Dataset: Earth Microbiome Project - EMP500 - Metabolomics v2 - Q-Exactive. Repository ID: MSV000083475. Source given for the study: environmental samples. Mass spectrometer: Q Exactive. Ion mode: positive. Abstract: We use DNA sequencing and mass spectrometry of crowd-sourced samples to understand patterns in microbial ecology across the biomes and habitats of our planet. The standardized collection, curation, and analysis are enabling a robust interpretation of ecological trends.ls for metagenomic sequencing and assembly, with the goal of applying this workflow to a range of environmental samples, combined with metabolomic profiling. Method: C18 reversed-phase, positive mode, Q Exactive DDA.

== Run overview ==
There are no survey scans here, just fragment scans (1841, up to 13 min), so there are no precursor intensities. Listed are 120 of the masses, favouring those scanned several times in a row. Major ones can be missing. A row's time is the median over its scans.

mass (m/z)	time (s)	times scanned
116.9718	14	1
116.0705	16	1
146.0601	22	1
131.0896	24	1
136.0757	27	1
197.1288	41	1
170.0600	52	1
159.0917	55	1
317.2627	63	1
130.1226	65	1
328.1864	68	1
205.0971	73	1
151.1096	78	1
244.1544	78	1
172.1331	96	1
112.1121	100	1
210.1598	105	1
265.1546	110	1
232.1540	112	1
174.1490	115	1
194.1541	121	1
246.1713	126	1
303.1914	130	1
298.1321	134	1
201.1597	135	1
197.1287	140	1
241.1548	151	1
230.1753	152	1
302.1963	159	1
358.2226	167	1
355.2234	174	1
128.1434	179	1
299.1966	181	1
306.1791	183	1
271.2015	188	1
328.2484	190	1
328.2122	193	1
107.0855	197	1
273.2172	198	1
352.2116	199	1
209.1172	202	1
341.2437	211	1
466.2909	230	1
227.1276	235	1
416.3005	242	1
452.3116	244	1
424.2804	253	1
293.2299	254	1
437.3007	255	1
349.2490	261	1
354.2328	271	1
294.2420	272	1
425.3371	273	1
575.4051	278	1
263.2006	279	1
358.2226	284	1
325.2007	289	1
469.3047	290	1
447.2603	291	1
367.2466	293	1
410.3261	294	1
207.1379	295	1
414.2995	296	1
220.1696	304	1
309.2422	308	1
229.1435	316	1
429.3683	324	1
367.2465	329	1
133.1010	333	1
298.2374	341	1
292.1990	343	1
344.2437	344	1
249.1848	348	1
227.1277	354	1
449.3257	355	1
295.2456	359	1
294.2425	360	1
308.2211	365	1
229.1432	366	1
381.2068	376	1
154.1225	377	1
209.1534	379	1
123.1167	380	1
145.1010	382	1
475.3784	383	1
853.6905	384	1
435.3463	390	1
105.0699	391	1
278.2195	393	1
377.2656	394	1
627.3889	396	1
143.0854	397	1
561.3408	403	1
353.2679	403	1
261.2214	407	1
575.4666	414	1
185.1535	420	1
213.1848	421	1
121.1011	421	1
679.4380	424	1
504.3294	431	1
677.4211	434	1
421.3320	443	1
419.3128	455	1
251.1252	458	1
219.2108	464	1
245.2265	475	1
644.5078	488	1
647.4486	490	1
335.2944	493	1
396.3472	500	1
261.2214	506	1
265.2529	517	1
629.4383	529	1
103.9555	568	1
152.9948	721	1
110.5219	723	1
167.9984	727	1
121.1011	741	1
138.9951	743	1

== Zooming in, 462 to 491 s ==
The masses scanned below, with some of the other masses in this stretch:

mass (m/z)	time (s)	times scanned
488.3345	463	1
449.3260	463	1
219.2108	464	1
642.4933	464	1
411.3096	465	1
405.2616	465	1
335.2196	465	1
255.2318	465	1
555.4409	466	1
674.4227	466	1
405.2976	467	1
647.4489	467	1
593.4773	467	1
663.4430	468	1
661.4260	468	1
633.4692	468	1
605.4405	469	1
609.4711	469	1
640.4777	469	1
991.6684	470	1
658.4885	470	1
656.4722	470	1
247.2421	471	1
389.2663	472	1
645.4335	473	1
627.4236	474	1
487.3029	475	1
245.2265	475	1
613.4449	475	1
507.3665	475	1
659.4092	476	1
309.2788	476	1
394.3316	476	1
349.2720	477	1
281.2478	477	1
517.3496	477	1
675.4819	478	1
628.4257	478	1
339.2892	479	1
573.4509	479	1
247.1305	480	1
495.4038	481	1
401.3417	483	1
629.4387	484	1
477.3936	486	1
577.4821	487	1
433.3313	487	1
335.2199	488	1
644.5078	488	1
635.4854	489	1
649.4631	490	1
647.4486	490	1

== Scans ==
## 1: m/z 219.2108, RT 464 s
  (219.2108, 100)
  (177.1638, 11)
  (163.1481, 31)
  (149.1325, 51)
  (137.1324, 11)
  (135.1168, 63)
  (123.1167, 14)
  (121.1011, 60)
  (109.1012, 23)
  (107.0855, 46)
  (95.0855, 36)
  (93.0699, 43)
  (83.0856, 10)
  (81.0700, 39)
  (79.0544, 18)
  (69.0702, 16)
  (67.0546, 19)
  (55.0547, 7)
Composition C16H27+; not identified further. (p = 1.00).
Fragment ions: 55.0547: C4H7+ | 67.0546: C5H7+ | 69.0702: C5H9+ | 79.0544: C6H7+ | 81.0700: C6H9+ | 83.0856: C6H11+ | 93.0699: C7H9+ | 95.0855: C7H11+ | 107.0855: C8H11+ | 109.1012: C8H13+ | 123.1167: C9H15+ (loss of C7H12) | 135.1168: C10H15+ (loss of C6H12) | 137.1324: C10H17+ (loss of C6H10) | 149.1325: C11H17+ (loss of C5H10) | 163.1481: C12H19+ (loss of C4H8) | 177.1638: C13H21+ (loss of C3H6) | 219.2108: C16H27+ precursor

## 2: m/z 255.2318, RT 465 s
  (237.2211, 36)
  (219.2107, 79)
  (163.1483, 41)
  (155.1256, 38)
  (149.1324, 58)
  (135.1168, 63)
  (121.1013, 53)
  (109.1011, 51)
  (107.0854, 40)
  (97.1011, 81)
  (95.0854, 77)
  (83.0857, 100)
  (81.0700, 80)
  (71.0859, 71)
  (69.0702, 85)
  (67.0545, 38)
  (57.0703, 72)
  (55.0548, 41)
Composition C16H31O2+; not identified further. (p = 1.00). Likely class: Fatty Acyls.
Fragment ions: 55.0548: C4H7+ | 57.0703: C4H9+ | 67.0545: C5H7+ | 69.0702: C5H9+ | 71.0859: C5H11+ | 81.0700: C6H9+ | 83.0857: C6H11+ | 95.0854: C7H11+ | 97.1011: C7H13+ | 107.0854: C8H11+ | 109.1011: C8H13+ | 135.1168: C10H15+ | 219.2107: C16H27+ (loss of 2 H2O) | 237.2211: C16H29O+ (loss of H2O)

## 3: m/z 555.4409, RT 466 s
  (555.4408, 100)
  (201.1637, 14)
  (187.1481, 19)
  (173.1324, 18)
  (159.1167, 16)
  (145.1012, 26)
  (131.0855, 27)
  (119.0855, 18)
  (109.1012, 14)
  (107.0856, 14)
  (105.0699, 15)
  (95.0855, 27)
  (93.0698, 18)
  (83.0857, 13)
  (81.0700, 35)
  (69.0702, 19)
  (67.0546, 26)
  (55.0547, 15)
Composition C36H59O4+; not identified further. (p = 0.95).
Fragment ions: 55.0547: C4H7+ | 67.0546: C5H7+ | 69.0702: C5H9+ | 81.0700: C6H9+ | 83.0857: C6H11+ | 93.0698: C7H9+ | 95.0855: C7H11+ | 105.0699: C8H9+ | 107.0856: C8H11+ | 109.1012: C8H13+ | 119.0855: C9H11+ | 131.0855: C10H11+ | 145.1012: C11H13+ | 159.1167: C12H15+ | 173.1324: C13H17+ | 187.1481: C14H19+ | 201.1637: C15H21+ | 555.4408: C36H59O4+ precursor

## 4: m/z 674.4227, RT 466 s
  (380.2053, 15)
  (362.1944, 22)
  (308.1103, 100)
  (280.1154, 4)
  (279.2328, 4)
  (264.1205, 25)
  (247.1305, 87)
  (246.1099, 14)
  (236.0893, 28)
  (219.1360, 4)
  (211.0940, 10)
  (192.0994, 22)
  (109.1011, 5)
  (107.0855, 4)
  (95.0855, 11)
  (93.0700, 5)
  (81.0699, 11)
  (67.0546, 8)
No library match. Ranked ion formulas (unconfirmed): C36H61NNaO9+ 0.21. Small ions: 109.1011 C8H13+, 95.0855 C7H11+, 93.0700 C7H9+, 81.0699 C6H9+, 67.0546 C5H7+.

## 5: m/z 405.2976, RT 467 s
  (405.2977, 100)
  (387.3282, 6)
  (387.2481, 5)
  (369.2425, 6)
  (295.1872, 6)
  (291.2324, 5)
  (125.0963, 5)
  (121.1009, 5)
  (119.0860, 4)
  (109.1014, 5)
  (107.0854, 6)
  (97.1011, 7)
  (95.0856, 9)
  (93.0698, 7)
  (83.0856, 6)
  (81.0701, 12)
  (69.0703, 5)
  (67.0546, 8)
Composition C23H42NaO4+; not identified further. This ion alone may not settle the call. (p = 0.94).
Fragment ions: 67.0546: C5H7+ | 69.0703: C5H9+ | 81.0701: C6H9+ | 83.0856: C6H11+ | 93.0698: C7H9+ | 95.0856: C7H11+ | 97.1011: C7H13+ | 107.0854: C8H11+ | 109.1014: C8H13+ | 119.0860: C9H11+ | 125.0963: C8H13O+ | 291.2324: C19H31O2+ | 295.1872: C15H28NaO4+ | 405.2977: C23H42NaO4+ precursor

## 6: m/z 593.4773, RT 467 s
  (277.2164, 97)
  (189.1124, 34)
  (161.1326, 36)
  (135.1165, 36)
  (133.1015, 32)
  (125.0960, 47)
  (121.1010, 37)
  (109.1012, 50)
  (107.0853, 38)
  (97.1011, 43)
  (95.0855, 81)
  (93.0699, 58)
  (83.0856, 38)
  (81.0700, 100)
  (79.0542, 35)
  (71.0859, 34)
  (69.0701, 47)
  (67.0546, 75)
Best ion formula, uncertain: C36H65O6+. This ion alone may not settle the call. (p = 0.69).
Fragment ions: 67.0546: C5H7+ | 69.0701: C5H9+ | 71.0859: C5H11+ | 79.0542: C6H7+ | 81.0700: C6H9+ | 83.0856: C6H11+ | 93.0699: C7H9+ | 95.0855: C7H11+ | 97.1011: C7H13+ | 107.0853: C8H11+ | 109.1012: C8H13+ | 125.0960: C8H13O+ | 135.1165: C10H15+ | 161.1326: C12H17+ | 189.1124: C9H17O4+ | 277.2164: C18H29O2+

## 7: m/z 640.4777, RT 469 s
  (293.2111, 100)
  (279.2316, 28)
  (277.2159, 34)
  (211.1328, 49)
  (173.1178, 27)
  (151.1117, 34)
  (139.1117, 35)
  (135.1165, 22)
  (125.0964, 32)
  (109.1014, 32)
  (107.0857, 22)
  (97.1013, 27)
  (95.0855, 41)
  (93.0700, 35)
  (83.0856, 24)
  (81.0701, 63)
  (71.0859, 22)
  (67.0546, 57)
Ion C36H66NO8+, likely [M+NH4]+ of C36H62O8; structure open. (p = 0.73).
Fragment ions: 67.0546: C5H7+ | 71.0859: C5H11+ | 81.0701: C6H9+ | 83.0856: C6H11+ | 93.0700: C7H9+ | 95.0855: C7H11+ | 97.1013: C7H13+ | 107.0857: C8H11+ | 109.1014: C8H13+ | 125.0964: C8H13O+ | 135.1165: C10H15+ | 139.1117: C9H15O+ | 151.1117: C10H15O+ | 173.1178: C9H17O3+ | 211.1328: C12H19O3+ | 277.2159: C18H29O2+ | 279.2316: C18H31O2+ | 293.2111: C18H29O3+

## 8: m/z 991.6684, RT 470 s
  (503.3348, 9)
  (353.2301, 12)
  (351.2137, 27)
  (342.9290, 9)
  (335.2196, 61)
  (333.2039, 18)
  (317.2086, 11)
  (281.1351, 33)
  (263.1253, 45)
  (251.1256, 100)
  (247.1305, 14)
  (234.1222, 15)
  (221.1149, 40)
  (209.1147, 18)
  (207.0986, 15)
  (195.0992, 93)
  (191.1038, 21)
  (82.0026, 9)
Best ion formula, uncertain: C48H101N2O14P2+. This ion alone may not settle the call.

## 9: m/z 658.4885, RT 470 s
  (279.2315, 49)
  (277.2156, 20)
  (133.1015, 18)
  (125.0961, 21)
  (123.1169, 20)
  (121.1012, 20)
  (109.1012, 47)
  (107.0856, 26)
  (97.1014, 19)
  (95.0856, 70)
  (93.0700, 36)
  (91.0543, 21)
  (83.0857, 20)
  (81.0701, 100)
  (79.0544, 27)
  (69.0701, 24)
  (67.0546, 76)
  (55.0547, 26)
Best ion formula, uncertain: C36H68NO9+. This ion alone may not settle the call. (p = 0.76).
Fragment ions: 55.0547: C4H7+ | 67.0546: C5H7+ | 69.0701: C5H9+ | 79.0544: C6H7+ | 81.0701: C6H9+ | 83.0857: C6H11+ | 91.0543: C7H7+ | 93.0700: C7H9+ | 95.0856: C7H11+ | 97.1014: C7H13+ | 107.0856: C8H11+ | 109.1012: C8H13+ | 123.1169: C9H15+ | 125.0961: C8H13O+ | 277.2156: C18H29O2+ | 279.2315: C18H31O2+

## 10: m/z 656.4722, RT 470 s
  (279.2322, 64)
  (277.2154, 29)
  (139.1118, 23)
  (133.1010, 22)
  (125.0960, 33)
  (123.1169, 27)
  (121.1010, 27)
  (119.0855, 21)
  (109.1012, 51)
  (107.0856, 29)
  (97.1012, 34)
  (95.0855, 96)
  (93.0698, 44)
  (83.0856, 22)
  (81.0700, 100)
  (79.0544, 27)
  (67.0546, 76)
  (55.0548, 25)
Best ion formula, uncertain: C36H66NO9+. (p = 0.56).
Fragment ions: 55.0548: C4H7+ | 67.0546: C5H7+ | 79.0544: C6H7+ | 81.0700: C6H9+ | 83.0856: C6H11+ | 93.0698: C7H9+ | 95.0855: C7H11+ | 97.1012: C7H13+ | 107.0856: C8H11+ | 109.1012: C8H13+ | 119.0855: C9H11+ | 123.1169: C9H15+ | 125.0960: C8H13O+ | 139.1118: C9H15O+ | 277.2154: C18H29O2+ | 279.2322: C18H31O2+

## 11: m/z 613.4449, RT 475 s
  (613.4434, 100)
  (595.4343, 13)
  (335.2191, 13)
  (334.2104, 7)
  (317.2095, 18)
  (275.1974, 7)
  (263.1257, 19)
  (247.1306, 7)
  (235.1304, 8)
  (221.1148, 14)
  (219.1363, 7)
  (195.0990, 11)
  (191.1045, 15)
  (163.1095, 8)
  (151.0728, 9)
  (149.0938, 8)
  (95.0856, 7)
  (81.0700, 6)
Best ion formula, uncertain: C36H62NaO6+. This ion alone may not settle the call. (p = 0.52).
Fragment ions: 81.0700: C6H9+ | 95.0856: C7H11+ | 149.0938: C8H14NaO+ | 151.0728: C7H12NaO2+ | 163.1095: C9H16NaO+ | 191.1045: C10H16NaO2+ | 195.0990: C9H16NaO3+ | 219.1363: C12H20NaO2+ | 221.1148: C11H18NaO3+ | 235.1304: C12H20NaO3+ | 247.1306: C13H20NaO3+ | 263.1257: C13H20NaO4+ | 275.1974: C16H28NaO2+ | 317.2095: C18H30NaO3+ | 335.2191: C18H32NaO4+ | 595.4343: C36H60NaO5+ (loss of H2O) | 613.4434: C36H62NaO6+ precursor

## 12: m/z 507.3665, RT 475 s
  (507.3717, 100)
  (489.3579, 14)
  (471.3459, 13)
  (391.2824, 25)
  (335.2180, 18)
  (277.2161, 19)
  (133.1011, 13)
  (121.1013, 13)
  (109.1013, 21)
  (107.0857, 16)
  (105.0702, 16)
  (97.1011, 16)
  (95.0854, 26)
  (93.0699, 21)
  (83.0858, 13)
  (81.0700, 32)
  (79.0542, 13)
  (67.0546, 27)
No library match. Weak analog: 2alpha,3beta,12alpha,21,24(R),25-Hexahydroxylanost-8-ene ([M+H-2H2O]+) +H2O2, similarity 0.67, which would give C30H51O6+. Ranked ion formulas (unconfirmed): C30H51O6+ 0.81. Assuming C30H51O6+: peaks explained: 489.3579 C30H49O5+, 471.3459 C30H47O4+, 277.2161 C18H29O2+, 109.1013 C8H13+, 107.0857 C8H11+, 105.0702 C8H9+, 97.1011 C7H13+, 95.0854 C7H11+, 93.0699 C7H9+, 83.0858 C6H11+, 81.0700 C6H9+, 79.0542 C6H7+, 67.0546 C5H7+. Neutral losses: 2 H2O to 471.3459.

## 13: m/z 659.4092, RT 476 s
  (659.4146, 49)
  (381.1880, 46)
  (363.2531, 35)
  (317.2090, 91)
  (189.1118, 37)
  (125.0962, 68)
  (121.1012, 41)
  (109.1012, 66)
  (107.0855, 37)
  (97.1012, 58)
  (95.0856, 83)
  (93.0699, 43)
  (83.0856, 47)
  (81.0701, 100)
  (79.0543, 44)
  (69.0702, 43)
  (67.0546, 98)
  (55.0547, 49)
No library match. No confident formula. Small ions: 125.0962 C8H13O+, 109.1012 C8H13+, 107.0855 C8H11+, 97.1012 C7H13+, 95.0856 C7H11+, 93.0699 C7H9+, 83.0856 C6H11+, 81.0701 C6H9+, 79.0543 C6H7+, 69.0702 C5H9+, 67.0546 C5H7+, 55.0547 C4H7+.

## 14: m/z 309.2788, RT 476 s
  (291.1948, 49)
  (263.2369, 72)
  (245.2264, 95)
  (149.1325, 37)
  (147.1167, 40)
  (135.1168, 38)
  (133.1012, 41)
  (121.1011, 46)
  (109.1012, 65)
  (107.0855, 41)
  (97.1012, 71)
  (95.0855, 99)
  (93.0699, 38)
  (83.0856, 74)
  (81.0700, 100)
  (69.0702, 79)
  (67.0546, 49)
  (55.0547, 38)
Ion C20H37O2+, likely [M+H]+ of C20H36O2; structure open. (p = 0.70). Likely class: Fatty Acyls.
Fragment ions: 55.0547: C4H7+ | 67.0546: C5H7+ | 69.0702: C5H9+ | 81.0700: C6H9+ | 83.0856: C6H11+ | 93.0699: C7H9+ | 95.0855: C7H11+ | 97.1012: C7H13+ | 107.0855: C8H11+ | 109.1012: C8H13+ | 135.1168: C10H15+ | 147.1167: C11H15+ | 149.1325: C11H17+ | 245.2264: C18H29+ | 263.2369: C18H31O+ (loss of C2H6O)

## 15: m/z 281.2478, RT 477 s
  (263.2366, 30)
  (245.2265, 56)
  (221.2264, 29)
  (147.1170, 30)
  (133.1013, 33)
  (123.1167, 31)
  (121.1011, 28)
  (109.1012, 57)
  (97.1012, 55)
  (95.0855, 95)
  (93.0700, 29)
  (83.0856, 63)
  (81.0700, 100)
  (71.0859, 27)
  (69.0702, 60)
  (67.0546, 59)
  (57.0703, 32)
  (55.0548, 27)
Composition C18H33O2+; not identified further. (p = 1.00). Likely class: Fatty Acyls.
Fragment ions: 55.0548: C4H7+ | 57.0703: C4H9+ | 67.0546: C5H7+ | 69.0702: C5H9+ | 71.0859: C5H11+ | 81.0700: C6H9+ | 83.0856: C6H11+ | 93.0700: C7H9+ | 95.0855: C7H11+ | 97.1012: C7H13+ | 109.1012: C8H13+ | 123.1167: C9H15+ | 147.1170: C11H15+ | 221.2264: C16H29+ (loss of C2H4O2) | 245.2265: C18H29+ (loss of 2 H2O) | 263.2366: C18H31O+ (loss of H2O)

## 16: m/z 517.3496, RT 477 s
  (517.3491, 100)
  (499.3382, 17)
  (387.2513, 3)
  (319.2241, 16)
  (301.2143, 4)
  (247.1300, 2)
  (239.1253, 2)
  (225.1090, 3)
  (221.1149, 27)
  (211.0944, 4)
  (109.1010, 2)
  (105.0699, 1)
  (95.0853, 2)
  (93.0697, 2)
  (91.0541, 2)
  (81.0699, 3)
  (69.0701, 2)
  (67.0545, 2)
Ion C29H50NaO6+, likely [M+Na]+ of C29H50O6; structure open. (p = 0.95).
Fragment ions: 67.0545: C5H7+ | 69.0701: C5H9+ | 81.0699: C6H9+ | 91.0541: C7H7+ | 93.0697: C7H9+ | 95.0853: C7H11+ | 105.0699: C8H9+ | 109.1010: C8H13+ | 211.0944: C9H16NaO4+ | 221.1149: C11H18NaO3+ | 225.1090: C10H18NaO4+ | 239.1253: C11H20NaO4+ | 247.1300: C13H20NaO3+ | 301.2143: C18H30NaO2+ | 319.2241: C18H32NaO3+ | 387.2513: C22H36NaO4+ | 499.3382: C29H48NaO5+ (loss of H2O) | 517.3491: C29H50NaO6+ precursor

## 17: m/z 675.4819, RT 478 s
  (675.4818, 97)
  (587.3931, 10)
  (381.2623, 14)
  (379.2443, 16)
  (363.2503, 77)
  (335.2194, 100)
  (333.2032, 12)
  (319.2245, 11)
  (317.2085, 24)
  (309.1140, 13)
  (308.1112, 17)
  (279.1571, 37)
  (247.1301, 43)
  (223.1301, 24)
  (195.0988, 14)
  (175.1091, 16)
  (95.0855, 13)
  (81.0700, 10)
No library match. Ranked ion formulas (unconfirmed): C38H68NaO8+ 0.11. Small ions: 95.0855 C7H11+, 81.0700 C6H9+.

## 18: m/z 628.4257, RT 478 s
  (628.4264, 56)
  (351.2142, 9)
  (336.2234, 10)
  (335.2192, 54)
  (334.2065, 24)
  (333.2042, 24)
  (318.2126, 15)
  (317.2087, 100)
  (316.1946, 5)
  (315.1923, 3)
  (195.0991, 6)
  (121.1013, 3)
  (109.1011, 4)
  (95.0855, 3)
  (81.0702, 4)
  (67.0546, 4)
Best ion formula, uncertain: C36H60NaO7+. The selected precursor is its M+1 isotope peak. (p = 0.56)

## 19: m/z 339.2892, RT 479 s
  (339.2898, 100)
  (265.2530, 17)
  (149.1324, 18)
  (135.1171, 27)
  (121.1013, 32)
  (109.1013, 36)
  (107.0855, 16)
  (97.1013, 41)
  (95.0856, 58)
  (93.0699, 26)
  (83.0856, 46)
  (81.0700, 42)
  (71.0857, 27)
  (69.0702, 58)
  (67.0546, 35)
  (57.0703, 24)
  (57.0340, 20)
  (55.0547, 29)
Ion C21H39O3+, likely [M+H-H2O]+ of C21H40O4; structure open. (p = 0.96). Likely class: Glycerolipids.
Fragment ions: 55.0547: C4H7+ | 57.0340: C3H5O+ | 57.0703: C4H9+ | 67.0546: C5H7+ | 69.0702: C5H9+ | 71.0857: C5H11+ | 81.0700: C6H9+ | 83.0856: C6H11+ | 93.0699: C7H9+ | 95.0856: C7H11+ | 97.1013: C7H13+ | 107.0855: C8H11+ | 109.1013: C8H13+ | 135.1171: C10H15+ | 149.1324: C11H17+ | 265.2530: C18H33O+ (loss of C3H6O2) | 339.2898: C21H39O3+ precursor

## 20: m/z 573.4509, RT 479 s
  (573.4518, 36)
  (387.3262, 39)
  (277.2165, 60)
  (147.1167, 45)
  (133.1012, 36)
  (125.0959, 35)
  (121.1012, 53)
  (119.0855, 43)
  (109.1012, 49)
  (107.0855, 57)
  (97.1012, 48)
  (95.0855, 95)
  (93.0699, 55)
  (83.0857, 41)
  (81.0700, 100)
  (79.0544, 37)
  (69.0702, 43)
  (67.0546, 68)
Best ion formula, uncertain: C36H61O5+. This ion alone may not settle the call. (p = 0.68).
Fragment ions: 67.0546: C5H7+ | 69.0702: C5H9+ | 79.0544: C6H7+ | 81.0700: C6H9+ | 83.0857: C6H11+ | 93.0699: C7H9+ | 95.0855: C7H11+ | 97.1012: C7H13+ | 107.0855: C8H11+ | 109.1012: C8H13+ | 119.0855: C9H11+ | 125.0959: C8H13O+ | 147.1167: C11H15+ | 277.2165: C18H29O2+ | 387.3262: C26H43O2+ | 573.4518: C36H61O5+ precursor

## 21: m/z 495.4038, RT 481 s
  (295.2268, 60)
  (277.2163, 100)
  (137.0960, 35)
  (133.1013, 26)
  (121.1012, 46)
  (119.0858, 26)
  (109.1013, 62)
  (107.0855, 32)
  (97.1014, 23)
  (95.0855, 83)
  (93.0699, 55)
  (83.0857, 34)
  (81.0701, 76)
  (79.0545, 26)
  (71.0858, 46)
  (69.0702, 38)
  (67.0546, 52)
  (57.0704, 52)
Best ion formula, uncertain: C30H55O5+. This ion alone may not settle the call. (p = 0.80).
Fragment ions: 57.0704: C4H9+ | 67.0546: C5H7+ | 69.0702: C5H9+ | 71.0858: C5H11+ | 79.0545: C6H7+ | 81.0701: C6H9+ | 83.0857: C6H11+ | 93.0699: C7H9+ | 95.0855: C7H11+ | 97.1014: C7H13+ | 107.0855: C8H11+ | 109.1013: C8H13+ | 119.0858: C9H11+ | 137.0960: C9H13O+ | 277.2163: C18H29O2+ | 295.2268: C18H31O3+

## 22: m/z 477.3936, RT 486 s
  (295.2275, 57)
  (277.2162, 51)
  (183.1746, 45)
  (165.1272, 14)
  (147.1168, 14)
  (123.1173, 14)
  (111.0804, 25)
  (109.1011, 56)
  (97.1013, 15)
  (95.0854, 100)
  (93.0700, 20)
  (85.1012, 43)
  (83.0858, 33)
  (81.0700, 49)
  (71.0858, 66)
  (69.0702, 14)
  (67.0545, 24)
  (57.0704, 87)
Composition C30H53O4+; not identified further. (p = 1.00).
Fragment ions: 57.0704: C4H9+ | 67.0545: C5H7+ | 69.0702: C5H9+ | 71.0858: C5H11+ | 81.0700: C6H9+ | 83.0858: C6H11+ | 85.1012: C6H13+ | 93.0700: C7H9+ | 95.0854: C7H11+ | 97.1013: C7H13+ | 109.1011: C8H13+ | 111.0804: C7H11O+ | 123.1173: C9H15+ | 147.1168: C11H15+ | 165.1272: C11H17O+ | 183.1746: C12H23O+ | 277.2162: C18H29O2+ | 295.2275: C18H31O3+

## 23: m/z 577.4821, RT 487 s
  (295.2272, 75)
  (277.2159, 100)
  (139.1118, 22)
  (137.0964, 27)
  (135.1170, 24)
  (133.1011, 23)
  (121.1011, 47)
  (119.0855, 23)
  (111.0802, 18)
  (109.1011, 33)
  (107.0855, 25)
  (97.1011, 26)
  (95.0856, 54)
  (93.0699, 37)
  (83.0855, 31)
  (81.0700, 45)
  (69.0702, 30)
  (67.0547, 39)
Best ion formula, uncertain: C36H65O5+. This spectrum alone may not be enough to confirm it. (p = 0.76).
Fragment ions: 67.0547: C5H7+ | 69.0702: C5H9+ | 81.0700: C6H9+ | 83.0855: C6H11+ | 93.0699: C7H9+ | 95.0856: C7H11+ | 97.1011: C7H13+ | 107.0855: C8H11+ | 109.1011: C8H13+ | 111.0802: C7H11O+ | 119.0855: C9H11+ | 135.1170: C10H15+ | 137.0964: C9H13O+ | 139.1118: C9H15O+ | 277.2159: C18H29O2+ | 295.2272: C18H31O3+

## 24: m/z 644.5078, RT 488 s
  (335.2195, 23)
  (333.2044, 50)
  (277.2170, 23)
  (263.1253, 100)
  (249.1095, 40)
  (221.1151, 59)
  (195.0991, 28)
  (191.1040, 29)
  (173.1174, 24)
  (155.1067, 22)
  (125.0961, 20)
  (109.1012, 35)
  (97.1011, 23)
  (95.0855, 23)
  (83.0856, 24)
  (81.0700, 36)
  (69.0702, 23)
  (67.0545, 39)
Best ion formula, uncertain: C36H70NO8+. This ion alone may not settle the call. (p = 0.72).
Fragment ions: 67.0545: C5H7+ | 69.0702: C5H9+ | 81.0700: C6H9+ | 83.0856: C6H11+ | 95.0855: C7H11+ | 97.1011: C7H13+ | 109.1012: C8H13+ | 125.0961: C8H13O+ | 155.1067: C9H15O2+ | 173.1174: C9H17O3+ | 277.2170: C18H29O2+

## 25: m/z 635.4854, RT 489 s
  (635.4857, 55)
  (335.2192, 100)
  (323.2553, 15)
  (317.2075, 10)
Ion C36H68NaO7+, likely [M+Na]+ of C36H68O7; structure open. This scan alone may not settle the call. (p = 0.80).
Fragment ions: 323.2553: C18H36NaO3+ | 335.2192: C18H32NaO4+ | 635.4857: C36H68NaO7+ precursor

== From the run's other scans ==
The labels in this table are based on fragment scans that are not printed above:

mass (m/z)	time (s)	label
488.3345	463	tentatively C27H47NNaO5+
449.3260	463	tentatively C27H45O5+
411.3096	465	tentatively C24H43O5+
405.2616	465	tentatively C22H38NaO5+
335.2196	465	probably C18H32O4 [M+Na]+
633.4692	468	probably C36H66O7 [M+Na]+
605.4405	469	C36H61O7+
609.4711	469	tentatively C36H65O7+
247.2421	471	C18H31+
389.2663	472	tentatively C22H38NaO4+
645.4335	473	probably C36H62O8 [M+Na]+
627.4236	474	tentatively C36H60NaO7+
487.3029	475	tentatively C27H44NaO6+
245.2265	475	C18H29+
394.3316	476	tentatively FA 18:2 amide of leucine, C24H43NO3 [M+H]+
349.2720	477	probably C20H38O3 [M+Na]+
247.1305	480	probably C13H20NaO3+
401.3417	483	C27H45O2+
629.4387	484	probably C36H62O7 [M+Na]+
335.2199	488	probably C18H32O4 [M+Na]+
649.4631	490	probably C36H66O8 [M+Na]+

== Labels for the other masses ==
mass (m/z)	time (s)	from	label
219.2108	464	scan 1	C16H27+
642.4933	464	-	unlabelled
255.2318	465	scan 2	C16H31O2+
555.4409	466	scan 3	C36H59O4+
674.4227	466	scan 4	unlabelled
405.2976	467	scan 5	probably C23H42NaO4+
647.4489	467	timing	probably [2M+Na]+ of the molecule that gives 335.2196 (C18H32O4)
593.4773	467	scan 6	tentatively C36H65O6+
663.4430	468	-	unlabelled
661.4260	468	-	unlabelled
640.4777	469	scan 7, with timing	probably [M+NH4]+ of the molecule that gives 645.4335 (C36H62O8)
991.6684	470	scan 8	tentatively C48H101N2O14P2+
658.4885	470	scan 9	tentatively C36H68NO9+
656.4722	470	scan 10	tentatively C36H66NO9+
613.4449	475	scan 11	tentatively C36H62NaO6+
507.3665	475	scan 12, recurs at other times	unlabelled (perhaps background, or a peak's tail)
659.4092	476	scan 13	unlabelled
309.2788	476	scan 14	probably C20H36O2 [M+H]+
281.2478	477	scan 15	C18H33O2+
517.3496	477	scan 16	probably C29H50O6 [M+Na]+
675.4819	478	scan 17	unlabelled
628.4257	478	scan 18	perhaps an isotope peak of C36H60NaO7+
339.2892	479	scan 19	probably C21H40O4 [M+H-H2O]+
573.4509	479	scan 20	tentatively C36H61O5+
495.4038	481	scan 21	tentatively C30H55O5+
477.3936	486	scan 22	C30H53O4+
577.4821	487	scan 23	tentatively C36H65O5+
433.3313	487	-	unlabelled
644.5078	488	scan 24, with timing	probably [M+NH4]+ of the molecule that gives 649.4631 (C36H66O8)
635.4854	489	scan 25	probably C36H68O7 [M+Na]+
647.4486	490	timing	probably [2M+Na]+ of the molecule that gives 335.2199 (C18H32O4)

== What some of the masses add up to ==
- At 465 s, 2 masses probably come from one molecule, C18H32O4: 335.2196 [M+Na]+ and 647.4489 [2M+Na]+.
- At 473 s, 2 masses probably come from one molecule, C36H62O8: 645.4335 [M+Na]+ and 640.4777 [M+NH4]+.
- At 488 s, 2 masses probably come from one molecule, C18H32O4: 335.2199 [M+Na]+ and 647.4486 [2M+Na]+.
- At 490 s, 2 masses probably come from one molecule, C36H66O8: 649.4631 [M+Na]+ and 644.5078 [M+NH4]+.